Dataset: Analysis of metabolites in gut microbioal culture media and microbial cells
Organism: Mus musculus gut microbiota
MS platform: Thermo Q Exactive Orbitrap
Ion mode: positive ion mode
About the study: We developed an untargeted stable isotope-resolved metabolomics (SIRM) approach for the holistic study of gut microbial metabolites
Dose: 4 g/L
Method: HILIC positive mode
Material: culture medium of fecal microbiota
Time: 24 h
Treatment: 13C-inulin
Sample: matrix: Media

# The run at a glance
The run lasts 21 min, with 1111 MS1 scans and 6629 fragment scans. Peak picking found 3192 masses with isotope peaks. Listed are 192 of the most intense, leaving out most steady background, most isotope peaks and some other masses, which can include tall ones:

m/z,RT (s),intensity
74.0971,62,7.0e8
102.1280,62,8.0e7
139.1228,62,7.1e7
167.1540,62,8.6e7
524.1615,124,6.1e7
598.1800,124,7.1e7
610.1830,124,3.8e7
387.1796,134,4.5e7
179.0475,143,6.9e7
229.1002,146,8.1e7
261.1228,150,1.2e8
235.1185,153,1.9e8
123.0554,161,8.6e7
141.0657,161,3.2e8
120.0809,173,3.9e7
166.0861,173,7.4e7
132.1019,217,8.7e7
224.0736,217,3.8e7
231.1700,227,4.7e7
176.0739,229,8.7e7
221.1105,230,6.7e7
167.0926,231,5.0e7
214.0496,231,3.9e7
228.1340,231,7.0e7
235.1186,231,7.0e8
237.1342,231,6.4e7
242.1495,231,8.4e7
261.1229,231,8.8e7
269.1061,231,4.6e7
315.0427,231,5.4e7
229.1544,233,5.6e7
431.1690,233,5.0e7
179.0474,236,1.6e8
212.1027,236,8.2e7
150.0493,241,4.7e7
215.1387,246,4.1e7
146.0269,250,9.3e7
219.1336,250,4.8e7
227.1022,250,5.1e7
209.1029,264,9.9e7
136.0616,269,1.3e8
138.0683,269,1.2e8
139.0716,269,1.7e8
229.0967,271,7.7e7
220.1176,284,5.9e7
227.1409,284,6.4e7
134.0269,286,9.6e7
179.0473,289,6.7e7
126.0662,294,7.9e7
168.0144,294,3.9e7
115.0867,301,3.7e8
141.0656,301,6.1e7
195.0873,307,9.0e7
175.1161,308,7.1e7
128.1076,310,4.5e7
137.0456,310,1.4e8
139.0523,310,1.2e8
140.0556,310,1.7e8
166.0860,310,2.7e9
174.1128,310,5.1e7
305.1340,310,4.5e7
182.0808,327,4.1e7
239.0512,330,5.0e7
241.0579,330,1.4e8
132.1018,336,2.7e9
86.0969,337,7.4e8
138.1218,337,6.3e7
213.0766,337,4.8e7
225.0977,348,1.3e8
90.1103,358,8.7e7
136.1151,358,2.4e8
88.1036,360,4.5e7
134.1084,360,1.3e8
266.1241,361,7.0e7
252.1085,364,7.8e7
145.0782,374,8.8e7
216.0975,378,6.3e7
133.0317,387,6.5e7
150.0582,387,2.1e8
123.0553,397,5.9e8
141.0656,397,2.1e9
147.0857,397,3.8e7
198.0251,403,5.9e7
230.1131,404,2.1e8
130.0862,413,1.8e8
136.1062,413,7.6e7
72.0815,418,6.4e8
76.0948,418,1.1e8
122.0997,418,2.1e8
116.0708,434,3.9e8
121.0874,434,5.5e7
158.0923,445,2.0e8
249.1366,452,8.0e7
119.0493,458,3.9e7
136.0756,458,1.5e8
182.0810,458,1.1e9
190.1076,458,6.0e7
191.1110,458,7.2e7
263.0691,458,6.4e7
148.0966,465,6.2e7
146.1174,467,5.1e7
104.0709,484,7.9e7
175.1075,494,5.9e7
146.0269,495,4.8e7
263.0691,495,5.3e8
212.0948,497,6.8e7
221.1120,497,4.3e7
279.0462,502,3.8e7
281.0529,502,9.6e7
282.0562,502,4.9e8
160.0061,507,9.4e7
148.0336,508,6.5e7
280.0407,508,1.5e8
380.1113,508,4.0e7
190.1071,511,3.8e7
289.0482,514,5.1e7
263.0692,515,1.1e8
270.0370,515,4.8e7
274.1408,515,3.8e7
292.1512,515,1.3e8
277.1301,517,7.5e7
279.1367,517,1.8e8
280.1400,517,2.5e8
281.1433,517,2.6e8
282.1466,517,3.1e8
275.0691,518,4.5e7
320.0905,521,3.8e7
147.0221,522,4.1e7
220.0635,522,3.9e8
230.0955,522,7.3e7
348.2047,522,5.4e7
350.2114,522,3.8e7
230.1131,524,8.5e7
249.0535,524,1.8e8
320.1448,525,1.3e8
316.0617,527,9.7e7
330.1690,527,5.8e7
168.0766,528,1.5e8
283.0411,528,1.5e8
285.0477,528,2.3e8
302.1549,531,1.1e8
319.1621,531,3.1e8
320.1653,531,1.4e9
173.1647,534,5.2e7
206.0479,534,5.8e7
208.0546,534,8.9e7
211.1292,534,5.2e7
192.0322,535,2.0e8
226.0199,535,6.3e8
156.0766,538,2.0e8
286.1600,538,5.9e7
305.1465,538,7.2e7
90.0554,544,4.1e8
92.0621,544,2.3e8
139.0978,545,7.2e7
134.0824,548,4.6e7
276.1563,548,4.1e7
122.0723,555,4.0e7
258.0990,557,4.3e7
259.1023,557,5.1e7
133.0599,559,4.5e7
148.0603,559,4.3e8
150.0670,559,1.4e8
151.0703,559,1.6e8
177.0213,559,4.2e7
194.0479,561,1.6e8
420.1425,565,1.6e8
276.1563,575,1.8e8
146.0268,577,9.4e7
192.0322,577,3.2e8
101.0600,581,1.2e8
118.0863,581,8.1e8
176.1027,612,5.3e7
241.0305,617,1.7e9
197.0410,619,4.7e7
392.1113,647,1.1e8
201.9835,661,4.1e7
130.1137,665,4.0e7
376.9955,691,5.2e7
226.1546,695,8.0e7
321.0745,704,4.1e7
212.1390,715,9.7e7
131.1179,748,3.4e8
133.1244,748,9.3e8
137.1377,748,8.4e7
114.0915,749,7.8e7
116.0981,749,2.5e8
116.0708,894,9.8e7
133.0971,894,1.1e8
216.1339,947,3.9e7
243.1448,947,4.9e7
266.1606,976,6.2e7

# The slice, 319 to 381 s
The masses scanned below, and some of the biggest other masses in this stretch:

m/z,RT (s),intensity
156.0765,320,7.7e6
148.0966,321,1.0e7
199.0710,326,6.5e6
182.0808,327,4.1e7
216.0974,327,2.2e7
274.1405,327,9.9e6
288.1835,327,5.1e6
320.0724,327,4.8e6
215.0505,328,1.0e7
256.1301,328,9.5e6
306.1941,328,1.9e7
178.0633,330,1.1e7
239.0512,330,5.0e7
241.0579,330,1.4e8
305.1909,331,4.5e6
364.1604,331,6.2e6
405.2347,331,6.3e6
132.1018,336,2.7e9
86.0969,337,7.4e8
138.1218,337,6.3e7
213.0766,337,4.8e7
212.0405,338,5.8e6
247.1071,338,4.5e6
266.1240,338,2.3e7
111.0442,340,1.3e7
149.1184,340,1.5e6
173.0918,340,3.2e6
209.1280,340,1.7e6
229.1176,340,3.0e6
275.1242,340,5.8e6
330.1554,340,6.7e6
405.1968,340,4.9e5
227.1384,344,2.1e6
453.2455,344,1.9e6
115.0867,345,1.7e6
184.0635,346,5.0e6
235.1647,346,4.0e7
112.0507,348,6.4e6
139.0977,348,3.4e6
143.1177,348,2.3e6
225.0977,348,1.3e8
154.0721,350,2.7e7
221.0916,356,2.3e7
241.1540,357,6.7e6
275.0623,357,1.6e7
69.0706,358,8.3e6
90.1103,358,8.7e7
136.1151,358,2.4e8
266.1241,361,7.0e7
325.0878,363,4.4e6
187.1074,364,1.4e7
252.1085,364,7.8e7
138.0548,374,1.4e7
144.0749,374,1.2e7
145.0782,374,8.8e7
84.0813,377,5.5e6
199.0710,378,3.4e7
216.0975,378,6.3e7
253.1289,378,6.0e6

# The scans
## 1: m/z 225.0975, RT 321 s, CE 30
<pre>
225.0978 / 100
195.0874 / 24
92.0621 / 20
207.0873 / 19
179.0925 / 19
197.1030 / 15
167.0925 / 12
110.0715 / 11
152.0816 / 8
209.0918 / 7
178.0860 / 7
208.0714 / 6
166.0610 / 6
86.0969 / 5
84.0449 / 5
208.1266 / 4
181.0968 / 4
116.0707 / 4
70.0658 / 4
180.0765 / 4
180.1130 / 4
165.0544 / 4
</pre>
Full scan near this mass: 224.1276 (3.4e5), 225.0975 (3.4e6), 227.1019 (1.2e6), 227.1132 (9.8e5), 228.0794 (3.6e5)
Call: Ion C9H13N4O3+, likely [M+H]+ of C9H12N4O3; structure open. Estimated probability 0.89.
Candidates for C9H12N4O3 [M+H]+, with the chance of each: O=C1NC(Cc2cnc[nH]2)C(=O)NC1CO (in silico), p=0.15; something else, p=0.85
Assigned peaks: 70.0658 = C4H8N+; 84.0449 = C4H6NO+; 92.0621 = C7H8+•; 110.0715 = C5H8N3+; 116.0707 = C5H10NO2+; 152.0816 = C7H10N3O+ loss of C2H3NO2; 166.0610 = C7H8N3O2+ loss of C2H5NO; 167.0925 = C7H11N4O+ loss of C2H2O2; 178.0860 = C8H10N4O+•; 179.0925 = C8H11N4O+ loss of CH2O2; 180.0765 = C8H10N3O2+ loss of CH3NO; 195.0874 = C8H11N4O2+ loss of CH2O; 197.1030 = C8H13N4O2+ loss of CO; 207.0873 = C9H11N4O2+ loss of H2O; 208.0714 = C9H10N3O3+ loss of NH3; 225.0978 = C9H13N4O3+ (precursor)

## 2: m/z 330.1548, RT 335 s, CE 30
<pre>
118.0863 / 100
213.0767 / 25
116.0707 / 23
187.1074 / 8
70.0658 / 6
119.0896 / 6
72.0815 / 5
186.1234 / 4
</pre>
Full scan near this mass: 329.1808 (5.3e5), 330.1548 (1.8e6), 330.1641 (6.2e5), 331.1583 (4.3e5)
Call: Fragments with one fitting formula: 118.0863 C5H12NO2+, 116.0707 C5H10NO2+, 72.0815 C4H10N+, 70.0658 C4H8N+. Ranked ion formulas (unconfirmed): C15H24NO7+, score 0.74.

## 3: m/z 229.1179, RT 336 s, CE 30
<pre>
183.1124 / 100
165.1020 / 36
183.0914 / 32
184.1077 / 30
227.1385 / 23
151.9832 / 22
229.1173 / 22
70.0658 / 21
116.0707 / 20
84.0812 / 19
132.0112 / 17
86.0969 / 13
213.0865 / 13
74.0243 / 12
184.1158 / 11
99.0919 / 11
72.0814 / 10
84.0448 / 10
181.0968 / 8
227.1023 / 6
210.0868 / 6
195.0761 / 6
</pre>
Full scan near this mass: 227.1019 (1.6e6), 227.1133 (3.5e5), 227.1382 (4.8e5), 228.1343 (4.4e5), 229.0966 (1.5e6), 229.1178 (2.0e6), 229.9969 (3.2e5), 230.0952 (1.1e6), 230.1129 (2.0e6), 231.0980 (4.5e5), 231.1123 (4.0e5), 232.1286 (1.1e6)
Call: The ion is C10H17N2O4+. Estimated probability 0.97. Class: Carboxylic acids and derivatives.
Assigned peaks: 70.0658 = C4H8N+; 72.0814 = C4H10N+; 74.0243 = C2H4NO2+; 84.0448 = C4H6NO+; 84.0812 = C5H10N+; 86.0969 = C5H12N+; 99.0919 = C5H11N2+; 116.0707 = C5H10NO2+; 165.1020 = C9H13N2O+ loss of CH2O2 + H2O; 181.0968 = C9H13N2O2+ loss of CH4O2; 183.1124 = C9H15N2O2+ loss of CH2O2; 195.0761 = C9H11N2O3+; 213.0865 = C9H13N2O4+ loss of CH4; 229.1173 = C10H17N2O4+ (precursor)

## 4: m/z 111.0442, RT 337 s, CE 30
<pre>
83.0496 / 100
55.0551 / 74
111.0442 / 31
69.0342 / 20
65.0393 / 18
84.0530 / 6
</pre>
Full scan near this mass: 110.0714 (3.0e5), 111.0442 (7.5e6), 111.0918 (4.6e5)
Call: Ion C6H7O2+, likely [M+H]+ of C6H6O2; structure open. Estimated probability 0.95.
Candidates for C6H6O2 [M+H]+, with the chance of each: 2-Furanacetaldehyde, O=CCc1ccco1, p=0.39; Hydroquinone, Oc1ccc(O)cc1, p=0.05; Resorcinol, Oc1cccc(O)c1, p=0.04; 2-(furan-3-yl)acetaldehyde, O=CCc1ccoc1, p=0.03; something else, p=0.49
Assigned peaks: 55.0551 = C4H7+ loss of C2O2; 65.0393 = C5H5+ loss of CH2O2; 69.0342 = C4H5O+ loss of C2H2O; 83.0496 = C5H7O+ loss of CO; 111.0442 = C6H7O2+ (precursor)

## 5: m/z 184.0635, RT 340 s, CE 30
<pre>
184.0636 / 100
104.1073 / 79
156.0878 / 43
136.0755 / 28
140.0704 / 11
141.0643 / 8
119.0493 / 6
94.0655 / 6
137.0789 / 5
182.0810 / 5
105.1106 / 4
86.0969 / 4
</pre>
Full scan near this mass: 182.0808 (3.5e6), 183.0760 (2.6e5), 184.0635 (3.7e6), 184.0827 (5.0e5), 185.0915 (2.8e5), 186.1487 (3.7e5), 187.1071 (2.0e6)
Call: [M+H]+ of C5H13NO4S; best candidate, uncertain: choline sulfate, C[N+](C)(C)CCOS(=O)(=O)[O-].

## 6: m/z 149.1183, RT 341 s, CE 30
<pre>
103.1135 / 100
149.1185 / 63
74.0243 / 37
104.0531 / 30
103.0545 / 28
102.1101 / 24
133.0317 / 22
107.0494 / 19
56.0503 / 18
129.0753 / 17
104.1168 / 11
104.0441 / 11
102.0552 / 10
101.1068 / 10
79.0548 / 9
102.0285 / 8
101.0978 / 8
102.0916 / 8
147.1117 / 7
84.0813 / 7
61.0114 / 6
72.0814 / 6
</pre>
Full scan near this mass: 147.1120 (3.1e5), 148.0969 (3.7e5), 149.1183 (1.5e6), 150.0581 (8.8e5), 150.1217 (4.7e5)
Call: Losses from the precursor: CH2O2 to 103.1135. Fragments with one fitting formula: 84.0813 C5H10N+, 72.0814 C4H10N+.

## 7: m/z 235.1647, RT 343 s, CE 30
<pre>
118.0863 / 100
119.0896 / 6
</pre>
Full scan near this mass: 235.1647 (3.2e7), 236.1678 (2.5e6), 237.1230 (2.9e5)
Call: The ion is C10H23N2O4+. Estimated probability 0.97. Class: Carboxylic acids and derivatives.
Assigned peaks: 118.0863 = C5H12NO2+

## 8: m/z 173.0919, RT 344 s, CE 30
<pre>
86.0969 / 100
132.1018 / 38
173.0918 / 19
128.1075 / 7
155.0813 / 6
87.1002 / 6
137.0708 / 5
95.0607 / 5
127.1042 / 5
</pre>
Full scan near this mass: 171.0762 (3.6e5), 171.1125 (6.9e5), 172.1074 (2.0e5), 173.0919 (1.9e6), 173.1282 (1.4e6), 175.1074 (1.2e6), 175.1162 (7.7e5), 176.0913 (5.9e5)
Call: [M+H]+ of C7H12N2O3; best candidate, uncertain: 4-(1H-imidazol-5-yl)butane-1,2,3-triol, OCC(O)C(O)Cc1cnc[nH]1. Estimated probability 0.56.
Candidates for C7H12N2O3 [M+H]+, with the chance of each: 4-(1H-imidazol-5-yl)butane-1,2,3-triol, OCC(O)C(O)Cc1cnc[nH]1, p=0.56; something else, p=0.44
Assigned peaks: 86.0969 = C5H12N+ loss of C2HNO3; 95.0607 = C5H7N2+ loss of C2H6O3; 137.0708 = C7H9N2O+ loss of 2 H2O; 155.0813 = C7H11N2O2+ loss of H2O; 173.0918 = C7H13N2O3+ (precursor)

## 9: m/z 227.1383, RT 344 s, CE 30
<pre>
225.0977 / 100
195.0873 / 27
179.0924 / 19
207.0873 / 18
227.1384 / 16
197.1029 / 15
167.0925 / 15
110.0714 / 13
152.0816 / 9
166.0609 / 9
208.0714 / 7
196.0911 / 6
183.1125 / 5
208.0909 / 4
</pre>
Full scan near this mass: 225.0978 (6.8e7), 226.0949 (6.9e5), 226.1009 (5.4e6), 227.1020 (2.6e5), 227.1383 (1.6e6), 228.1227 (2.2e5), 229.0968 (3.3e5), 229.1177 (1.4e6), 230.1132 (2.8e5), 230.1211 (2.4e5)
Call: Best ion formula, uncertain: C11H19N2O3+. Another ion of the same compound would help confirm this.

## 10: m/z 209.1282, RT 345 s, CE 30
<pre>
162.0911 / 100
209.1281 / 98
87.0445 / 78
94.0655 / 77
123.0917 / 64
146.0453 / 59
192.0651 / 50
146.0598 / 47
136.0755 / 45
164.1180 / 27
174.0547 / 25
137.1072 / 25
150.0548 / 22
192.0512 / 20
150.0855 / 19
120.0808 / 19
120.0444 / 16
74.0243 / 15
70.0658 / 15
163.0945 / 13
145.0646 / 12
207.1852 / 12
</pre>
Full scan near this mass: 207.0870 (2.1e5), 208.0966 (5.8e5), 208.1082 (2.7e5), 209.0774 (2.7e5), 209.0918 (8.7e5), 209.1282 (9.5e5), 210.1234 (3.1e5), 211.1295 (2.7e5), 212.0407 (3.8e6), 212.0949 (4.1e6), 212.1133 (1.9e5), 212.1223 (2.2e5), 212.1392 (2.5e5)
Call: The ion is C11H17N2O2+. Estimated probability 0.93.
Assigned peaks: 70.0658 = C4H8N+; 74.0243 = C2H4NO2+; 87.0445 = C4H7O2+; 94.0655 = C6H8N+; 120.0444 = C7H6NO+ loss of C4H11NO; 120.0808 = C8H10N+ loss of C3H7NO2; 123.0917 = C7H11N2+ loss of C4H6O2; 136.0755 = C8H10NO+ loss of C3H7NO; 137.1072 = C8H13N2+ loss of C3H4O2; 145.0646 = C10H9O+; 146.0598 = C9H8NO+; 150.0548 = C8H8NO2+ loss of C3H9N; 162.0911 = C10H12NO+ loss of CH5NO; 209.1281 = C11H17N2O2+ (precursor)

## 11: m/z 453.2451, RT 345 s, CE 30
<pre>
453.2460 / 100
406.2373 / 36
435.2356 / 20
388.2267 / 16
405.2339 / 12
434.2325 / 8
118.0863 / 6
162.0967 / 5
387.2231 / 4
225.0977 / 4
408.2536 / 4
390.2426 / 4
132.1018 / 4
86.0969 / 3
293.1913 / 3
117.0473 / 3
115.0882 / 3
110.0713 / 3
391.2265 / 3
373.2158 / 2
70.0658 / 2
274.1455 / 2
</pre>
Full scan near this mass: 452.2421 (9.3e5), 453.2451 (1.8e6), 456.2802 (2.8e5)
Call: Losses from the precursor: H2O to 435.2356. Fragments with one fitting formula: 132.1018 C6H14NO2+, 118.0863 C5H12NO2+, 110.0713 C5H8N3+, 86.0969 C5H12N+, 70.0658 C4H8N+.

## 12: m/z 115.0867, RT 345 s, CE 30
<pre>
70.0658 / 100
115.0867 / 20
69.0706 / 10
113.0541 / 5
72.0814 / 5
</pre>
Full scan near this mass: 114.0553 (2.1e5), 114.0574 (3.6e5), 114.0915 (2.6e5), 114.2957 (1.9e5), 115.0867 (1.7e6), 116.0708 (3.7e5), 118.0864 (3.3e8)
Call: Ion C5H11N2O+, likely [M+H]+ of C5H10N2O; structure open. Estimated probability 0.87. Class: Carboxylic acids and derivatives.
Candidates, with the chance of each: 3-aminopiperidin-2-one, NC1CCCNC1=O as [M+H]+, p=0.27; prolinamide, NC(=O)C1CCCN1 as [M+H]+, p=0.06; Ornithine, NCCCC(N)C(=O)O as [M+H-H2O]+, p=0.05; something else, p=0.62
Assigned peaks: 70.0658 = C4H8N+ loss of CH3NO; 72.0814 = C4H10N+ loss of HNCO; 115.0867 = C5H11N2O+ (precursor)

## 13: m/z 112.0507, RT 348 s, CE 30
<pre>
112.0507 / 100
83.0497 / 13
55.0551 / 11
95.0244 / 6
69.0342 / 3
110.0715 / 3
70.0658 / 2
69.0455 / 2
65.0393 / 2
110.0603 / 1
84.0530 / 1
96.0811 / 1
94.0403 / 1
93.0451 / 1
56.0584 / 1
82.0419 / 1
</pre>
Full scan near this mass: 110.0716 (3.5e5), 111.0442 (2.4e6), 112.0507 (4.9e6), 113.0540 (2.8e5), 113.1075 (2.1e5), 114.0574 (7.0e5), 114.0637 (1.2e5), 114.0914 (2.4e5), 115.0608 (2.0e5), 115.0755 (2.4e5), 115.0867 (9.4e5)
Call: The ion is C4H6N3O+. This scan alone may not settle the call.

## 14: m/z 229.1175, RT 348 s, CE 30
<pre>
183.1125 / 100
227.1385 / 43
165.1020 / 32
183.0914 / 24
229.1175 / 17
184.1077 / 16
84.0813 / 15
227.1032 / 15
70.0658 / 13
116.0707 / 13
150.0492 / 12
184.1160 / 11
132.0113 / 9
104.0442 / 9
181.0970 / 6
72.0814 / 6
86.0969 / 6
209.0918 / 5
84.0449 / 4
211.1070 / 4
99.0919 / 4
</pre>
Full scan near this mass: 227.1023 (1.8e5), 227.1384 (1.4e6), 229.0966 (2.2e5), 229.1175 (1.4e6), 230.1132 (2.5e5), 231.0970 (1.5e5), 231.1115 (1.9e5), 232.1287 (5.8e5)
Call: Best ion formula, uncertain: C10H17N2O4+. Estimated probability 0.81. Class: Carboxylic acids and derivatives.
Assigned peaks: 70.0658 = C4H8N+; 72.0814 = C4H10N+; 84.0449 = C4H6NO+; 84.0813 = C5H10N+; 86.0969 = C5H12N+; 99.0919 = C5H11N2+; 116.0707 = C5H10NO2+; 165.1020 = C9H13N2O+ loss of CH2O2 + H2O; 181.0970 = C9H13N2O2+ loss of CH4O2; 183.1125 = C9H15N2O2+ loss of CH2O2; 211.1070 = C10H15N2O3+ loss of H2O; 229.1175 = C10H17N2O4+ (precursor)

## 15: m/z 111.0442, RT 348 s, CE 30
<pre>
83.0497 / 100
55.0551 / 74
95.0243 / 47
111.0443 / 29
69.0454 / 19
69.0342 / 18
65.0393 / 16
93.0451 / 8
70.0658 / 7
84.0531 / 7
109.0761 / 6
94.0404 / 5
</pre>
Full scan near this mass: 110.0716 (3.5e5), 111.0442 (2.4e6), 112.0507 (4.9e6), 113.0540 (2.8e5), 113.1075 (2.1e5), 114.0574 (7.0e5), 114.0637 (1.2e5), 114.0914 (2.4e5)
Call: Best ion formula, uncertain: C6H7O2+. This spectrum alone may not be enough to confirm it. Estimated probability 0.77.
Candidates for C6H6O2 [M+H]+, with the chance of each: 2-Furanacetaldehyde, O=CCc1ccco1, p=0.28; Hydroquinone, Oc1ccc(O)cc1, p=0.04; Resorcinol, Oc1cccc(O)c1, p=0.03; something else, p=0.65
Assigned peaks: 55.0551 = C4H7+ loss of C2O2; 65.0393 = C5H5+ loss of CH2O2; 69.0342 = C4H5O+ loss of C2H2O; 83.0497 = C5H7O+ loss of CO; 111.0443 = C6H7O2+ (precursor)

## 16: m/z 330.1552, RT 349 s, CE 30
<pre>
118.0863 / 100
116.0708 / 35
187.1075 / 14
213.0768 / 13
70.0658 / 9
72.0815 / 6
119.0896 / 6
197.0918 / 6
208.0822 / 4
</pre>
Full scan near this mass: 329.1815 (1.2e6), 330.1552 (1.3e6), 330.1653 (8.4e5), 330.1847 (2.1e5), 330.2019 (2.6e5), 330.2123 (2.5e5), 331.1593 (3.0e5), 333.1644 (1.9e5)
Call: Fragments with one fitting formula: 118.0863 C5H12NO2+, 116.0708 C5H10NO2+, 72.0815 C4H10N+, 70.0658 C4H8N+. Ranked ion formulas (unconfirmed): C15H24NO7+, score 0.24. The spectrum may be mixed.

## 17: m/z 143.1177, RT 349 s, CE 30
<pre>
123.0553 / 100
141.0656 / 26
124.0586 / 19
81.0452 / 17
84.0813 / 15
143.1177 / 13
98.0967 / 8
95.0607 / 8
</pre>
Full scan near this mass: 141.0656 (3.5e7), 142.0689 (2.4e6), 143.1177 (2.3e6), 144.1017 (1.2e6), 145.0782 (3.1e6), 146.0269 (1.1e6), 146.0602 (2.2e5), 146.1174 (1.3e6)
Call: Best ion formula, uncertain: C7H15N2O+. Some main peaks are unassigned, so the spectrum may be mixed.

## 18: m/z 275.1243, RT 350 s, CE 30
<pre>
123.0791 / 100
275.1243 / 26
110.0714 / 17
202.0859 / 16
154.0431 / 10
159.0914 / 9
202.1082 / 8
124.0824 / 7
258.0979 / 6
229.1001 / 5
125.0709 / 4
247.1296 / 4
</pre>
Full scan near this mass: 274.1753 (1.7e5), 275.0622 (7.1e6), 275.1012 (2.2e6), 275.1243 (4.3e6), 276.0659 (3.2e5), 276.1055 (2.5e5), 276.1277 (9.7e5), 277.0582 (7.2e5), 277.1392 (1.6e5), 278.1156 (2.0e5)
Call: Ranked ion formulas (unconfirmed): C12H15N6O2+, score 0.72. If right, neutral C12H14N6O2, [M+H]+. Assuming C12H15N6O2+: fragment formulas: 258.0979 C12H12N5O2+, 247.1296 C11H15N6O+, 202.1082 C10H12N5+, 159.0914 C10H11N2+, 125.0709 C6H9N2O+, 110.0714 C5H8N3+. The spectrum may be mixed.

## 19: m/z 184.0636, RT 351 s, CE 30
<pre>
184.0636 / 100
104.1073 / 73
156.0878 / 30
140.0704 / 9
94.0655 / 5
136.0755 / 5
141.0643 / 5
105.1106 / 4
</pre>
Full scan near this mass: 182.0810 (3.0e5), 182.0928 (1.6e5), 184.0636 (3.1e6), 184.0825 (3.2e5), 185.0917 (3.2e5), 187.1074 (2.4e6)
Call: [M+H]+ of C5H13NO4S; best candidate, uncertain: choline sulfate, C[N+](C)(C)CCOS(=O)(=O)[O-]. Estimated probability 0.52.
Candidates for C5H13NO4S [M+H]+, with the chance of each: choline sulfate, C[N+](C)(C)CCOS(=O)(=O)[O-], p=0.52; something else, p=0.48
Assigned peaks: 104.1073 = C5H14NO+ loss of SO3; 184.0636 = C5H14NO4S+ (precursor)

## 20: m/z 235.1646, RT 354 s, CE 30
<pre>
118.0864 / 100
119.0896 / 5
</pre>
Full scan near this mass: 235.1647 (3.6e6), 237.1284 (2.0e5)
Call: Best ion formula, uncertain: C10H23N2O4+. Estimated probability 0.71. Class: Carboxylic acids and derivatives.
Assigned peaks: 118.0864 = C5H12NO2+

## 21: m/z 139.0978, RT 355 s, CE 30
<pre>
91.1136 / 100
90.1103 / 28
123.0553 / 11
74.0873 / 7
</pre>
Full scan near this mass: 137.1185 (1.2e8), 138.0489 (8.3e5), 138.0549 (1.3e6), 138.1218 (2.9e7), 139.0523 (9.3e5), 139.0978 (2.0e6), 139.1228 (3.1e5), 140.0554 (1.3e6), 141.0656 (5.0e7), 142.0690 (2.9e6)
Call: Best ion formula, uncertain: C6H11N4+. Some main peaks are unassigned, so the spectrum may be mixed.

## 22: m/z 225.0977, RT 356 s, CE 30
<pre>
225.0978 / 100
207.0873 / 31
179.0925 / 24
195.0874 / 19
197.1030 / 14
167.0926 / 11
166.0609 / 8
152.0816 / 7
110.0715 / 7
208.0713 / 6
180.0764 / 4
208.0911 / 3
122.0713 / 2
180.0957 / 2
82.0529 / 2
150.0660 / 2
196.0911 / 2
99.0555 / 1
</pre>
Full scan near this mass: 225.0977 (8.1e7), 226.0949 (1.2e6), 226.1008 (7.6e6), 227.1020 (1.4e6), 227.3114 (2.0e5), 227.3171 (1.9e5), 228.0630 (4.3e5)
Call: Ion C9H13N4O3+, likely [M+H]+ of C9H12N4O3; structure open. Estimated probability 0.97. Class: Carboxylic acids and derivatives.
Candidates for C9H12N4O3 [M+H]+, with the chance of each: O=C1NC(Cc2cnc[nH]2)C(=O)NC1CO (in silico), p=0.15; something else, p=0.85
Assigned peaks: 99.0555 = C4H7N2O+; 110.0715 = C5H8N3+; 122.0713 = C6H8N3+; 150.0660 = C7H8N3O+ loss of C2H5NO2; 152.0816 = C7H10N3O+ loss of C2H3NO2; 166.0609 = C7H8N3O2+ loss of C2H5NO; 167.0926 = C7H11N4O+ loss of C2H2O2; 179.0925 = C8H11N4O+ loss of CH2O2; 180.0764 = C8H10N3O2+ loss of CH3NO; 195.0874 = C8H11N4O2+ loss of CH2O; 197.1030 = C8H13N4O2+ loss of CO; 207.0873 = C9H11N4O2+ loss of H2O; 208.0713 = C9H10N3O3+ loss of NH3; 225.0978 = C9H13N4O3+ (precursor)

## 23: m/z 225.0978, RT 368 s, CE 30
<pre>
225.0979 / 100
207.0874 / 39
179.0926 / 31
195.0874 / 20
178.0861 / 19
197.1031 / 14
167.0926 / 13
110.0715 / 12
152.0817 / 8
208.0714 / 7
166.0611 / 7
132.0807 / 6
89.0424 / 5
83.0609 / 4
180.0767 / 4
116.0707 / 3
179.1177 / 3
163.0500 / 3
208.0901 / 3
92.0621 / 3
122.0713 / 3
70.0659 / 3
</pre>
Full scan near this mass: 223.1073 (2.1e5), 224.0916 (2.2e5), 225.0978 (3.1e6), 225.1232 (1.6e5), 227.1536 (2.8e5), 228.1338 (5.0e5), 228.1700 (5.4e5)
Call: Ion C9H13N4O3+, likely [M+H]+ of C9H12N4O3; structure open. Estimated probability 0.91.
Candidates for C9H12N4O3 [M+H]+, with the chance of each: O=C1NC(Cc2cnc[nH]2)C(=O)NC1CO (in silico), p=0.15; something else, p=0.85
Assigned peaks: 70.0659 = C4H8N+; 83.0609 = C4H7N2+; 110.0715 = C5H8N3+; 116.0707 = C5H10NO2+; 122.0713 = C6H8N3+; 152.0817 = C7H10N3O+ loss of C2H3NO2; 163.0500 = C8H7N2O2+ loss of CH6N2O; 166.0611 = C7H8N3O2+ loss of C2H5NO; 167.0926 = C7H11N4O+ loss of C2H2O2; 179.0926 = C8H11N4O+ loss of CH2O2; 180.0767 = C8H10N3O2+ loss of CH3NO; 195.0874 = C8H11N4O2+ loss of CH2O; 197.1031 = C8H13N4O2+ loss of CO; 207.0874 = C9H11N4O2+ loss of H2O; 208.0714 = C9H10N3O3+ loss of NH3; 225.0979 = C9H13N4O3+ (precursor)

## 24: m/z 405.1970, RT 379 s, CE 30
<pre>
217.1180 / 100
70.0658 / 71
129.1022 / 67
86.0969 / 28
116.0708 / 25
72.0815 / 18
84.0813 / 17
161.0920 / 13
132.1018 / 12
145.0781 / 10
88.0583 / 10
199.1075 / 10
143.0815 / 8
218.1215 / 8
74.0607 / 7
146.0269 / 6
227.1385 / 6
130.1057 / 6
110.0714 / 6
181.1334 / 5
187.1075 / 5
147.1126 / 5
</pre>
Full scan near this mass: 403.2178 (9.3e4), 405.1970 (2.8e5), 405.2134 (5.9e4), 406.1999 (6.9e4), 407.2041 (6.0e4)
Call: Best ion formula, uncertain: C16H29N4O8+. Estimated probability 0.63.
Candidates for C16H28N4O8 [M+H]+, with the chance of each: CC(O)C(NC(=O)C1CCCN1C(=O)C(NC(=O)C(N)CO)C(C)O)C(=O)O (in silico), p=0.05; CC(O)C(NC(=O)C(N)CO)C(=O)NC(C(=O)N1CCCC1C(=O)O)C(C)O (in silico), p=0.04; CC(O)C(N)C(=O)NC(CO)C(=O)NC(C(=O)N1CCCC1C(=O)O)C(C)O (in silico), p=0.03; CC(O)C(N)C(=O)NC(CO)C(=O)N1CCCC1C(=O)NC(C(=O)O)C(C)O (in silico), p=0.03; something else, p=0.85
Assigned peaks: 70.0658 = C4H8N+; 72.0815 = C4H10N+; 74.0607 = C3H8NO+; 84.0813 = C5H10N+; 86.0969 = C5H12N+; 110.0714 = C5H8N3+; 116.0708 = C5H10NO2+; 129.1022 = C6H13N2O+; 132.1018 = C6H14NO2+; 143.0815 = C6H11N2O2+; 147.1126 = C6H15N2O2+; 161.0920 = C6H13N2O3+; 181.1334 = C10H17N2O+; 187.1075 = C8H15N2O3+; 199.1075 = C9H15N2O3+; 217.1180 = C9H17N2O4+; 227.1385 = C11H19N2O3+

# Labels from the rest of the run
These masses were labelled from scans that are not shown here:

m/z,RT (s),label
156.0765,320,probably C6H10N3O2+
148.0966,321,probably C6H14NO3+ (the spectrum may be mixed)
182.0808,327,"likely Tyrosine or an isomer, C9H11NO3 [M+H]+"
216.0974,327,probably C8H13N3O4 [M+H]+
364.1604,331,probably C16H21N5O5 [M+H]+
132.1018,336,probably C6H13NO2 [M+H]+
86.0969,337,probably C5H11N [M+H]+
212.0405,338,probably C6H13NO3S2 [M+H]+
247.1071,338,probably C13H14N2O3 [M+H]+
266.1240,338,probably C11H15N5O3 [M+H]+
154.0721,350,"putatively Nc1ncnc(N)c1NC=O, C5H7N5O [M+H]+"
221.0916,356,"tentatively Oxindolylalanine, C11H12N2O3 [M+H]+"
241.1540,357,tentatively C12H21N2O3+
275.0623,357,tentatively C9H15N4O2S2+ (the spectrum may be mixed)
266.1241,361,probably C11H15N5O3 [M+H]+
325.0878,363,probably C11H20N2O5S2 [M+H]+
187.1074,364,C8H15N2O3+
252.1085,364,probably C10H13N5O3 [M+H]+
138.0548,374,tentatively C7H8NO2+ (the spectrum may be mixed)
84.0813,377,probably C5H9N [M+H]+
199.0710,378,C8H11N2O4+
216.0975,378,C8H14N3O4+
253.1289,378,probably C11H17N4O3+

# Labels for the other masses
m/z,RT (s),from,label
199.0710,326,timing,probably [M+H-NH3]+ of the molecule that gives 216.0974 (C8H13N3O4)
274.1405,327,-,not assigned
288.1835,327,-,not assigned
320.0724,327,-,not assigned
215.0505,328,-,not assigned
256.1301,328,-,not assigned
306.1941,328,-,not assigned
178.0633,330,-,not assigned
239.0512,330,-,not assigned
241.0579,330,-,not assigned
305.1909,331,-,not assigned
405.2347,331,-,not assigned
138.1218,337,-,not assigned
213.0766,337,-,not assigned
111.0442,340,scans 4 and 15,probably C6H6O2 [M+H]+
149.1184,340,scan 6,not assigned
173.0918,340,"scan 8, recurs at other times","tentatively 4-(1H-imidazol-5-yl)butane-1,2,3-triol, C7H12N2O3 [M+H]+ (perhaps background, or a peak's tail)"
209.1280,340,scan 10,C11H17N2O2+
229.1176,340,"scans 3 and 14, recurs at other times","C10H17N2O4+ (perhaps background, or a peak's tail)"
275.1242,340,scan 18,not assigned
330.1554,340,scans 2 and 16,not assigned
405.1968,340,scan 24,tentatively C16H29N4O8+
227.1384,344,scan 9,tentatively C11H19N2O3+
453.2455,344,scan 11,not assigned
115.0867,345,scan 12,probably C5H10N2O [M+H]+
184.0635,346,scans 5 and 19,"tentatively choline sulfate, C5H13NO4S [M+H]+"
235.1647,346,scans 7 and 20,C10H23N2O4+
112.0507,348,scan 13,probably C4H6N3O+
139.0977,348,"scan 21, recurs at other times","tentatively C6H11N4+ (the spectrum may be mixed) (perhaps background, or a peak's tail)"
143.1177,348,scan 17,tentatively C7H15N2O+ (the spectrum may be mixed)
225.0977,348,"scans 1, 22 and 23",probably C9H12N4O3 [M+H]+
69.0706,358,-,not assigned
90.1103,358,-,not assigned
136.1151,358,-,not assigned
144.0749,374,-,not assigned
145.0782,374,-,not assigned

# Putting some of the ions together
- At 327 s, 2 masses probably come from one molecule, C8H13N3O4: 216.0974 [M+H]+ and 199.0710 [M+H-NH3]+.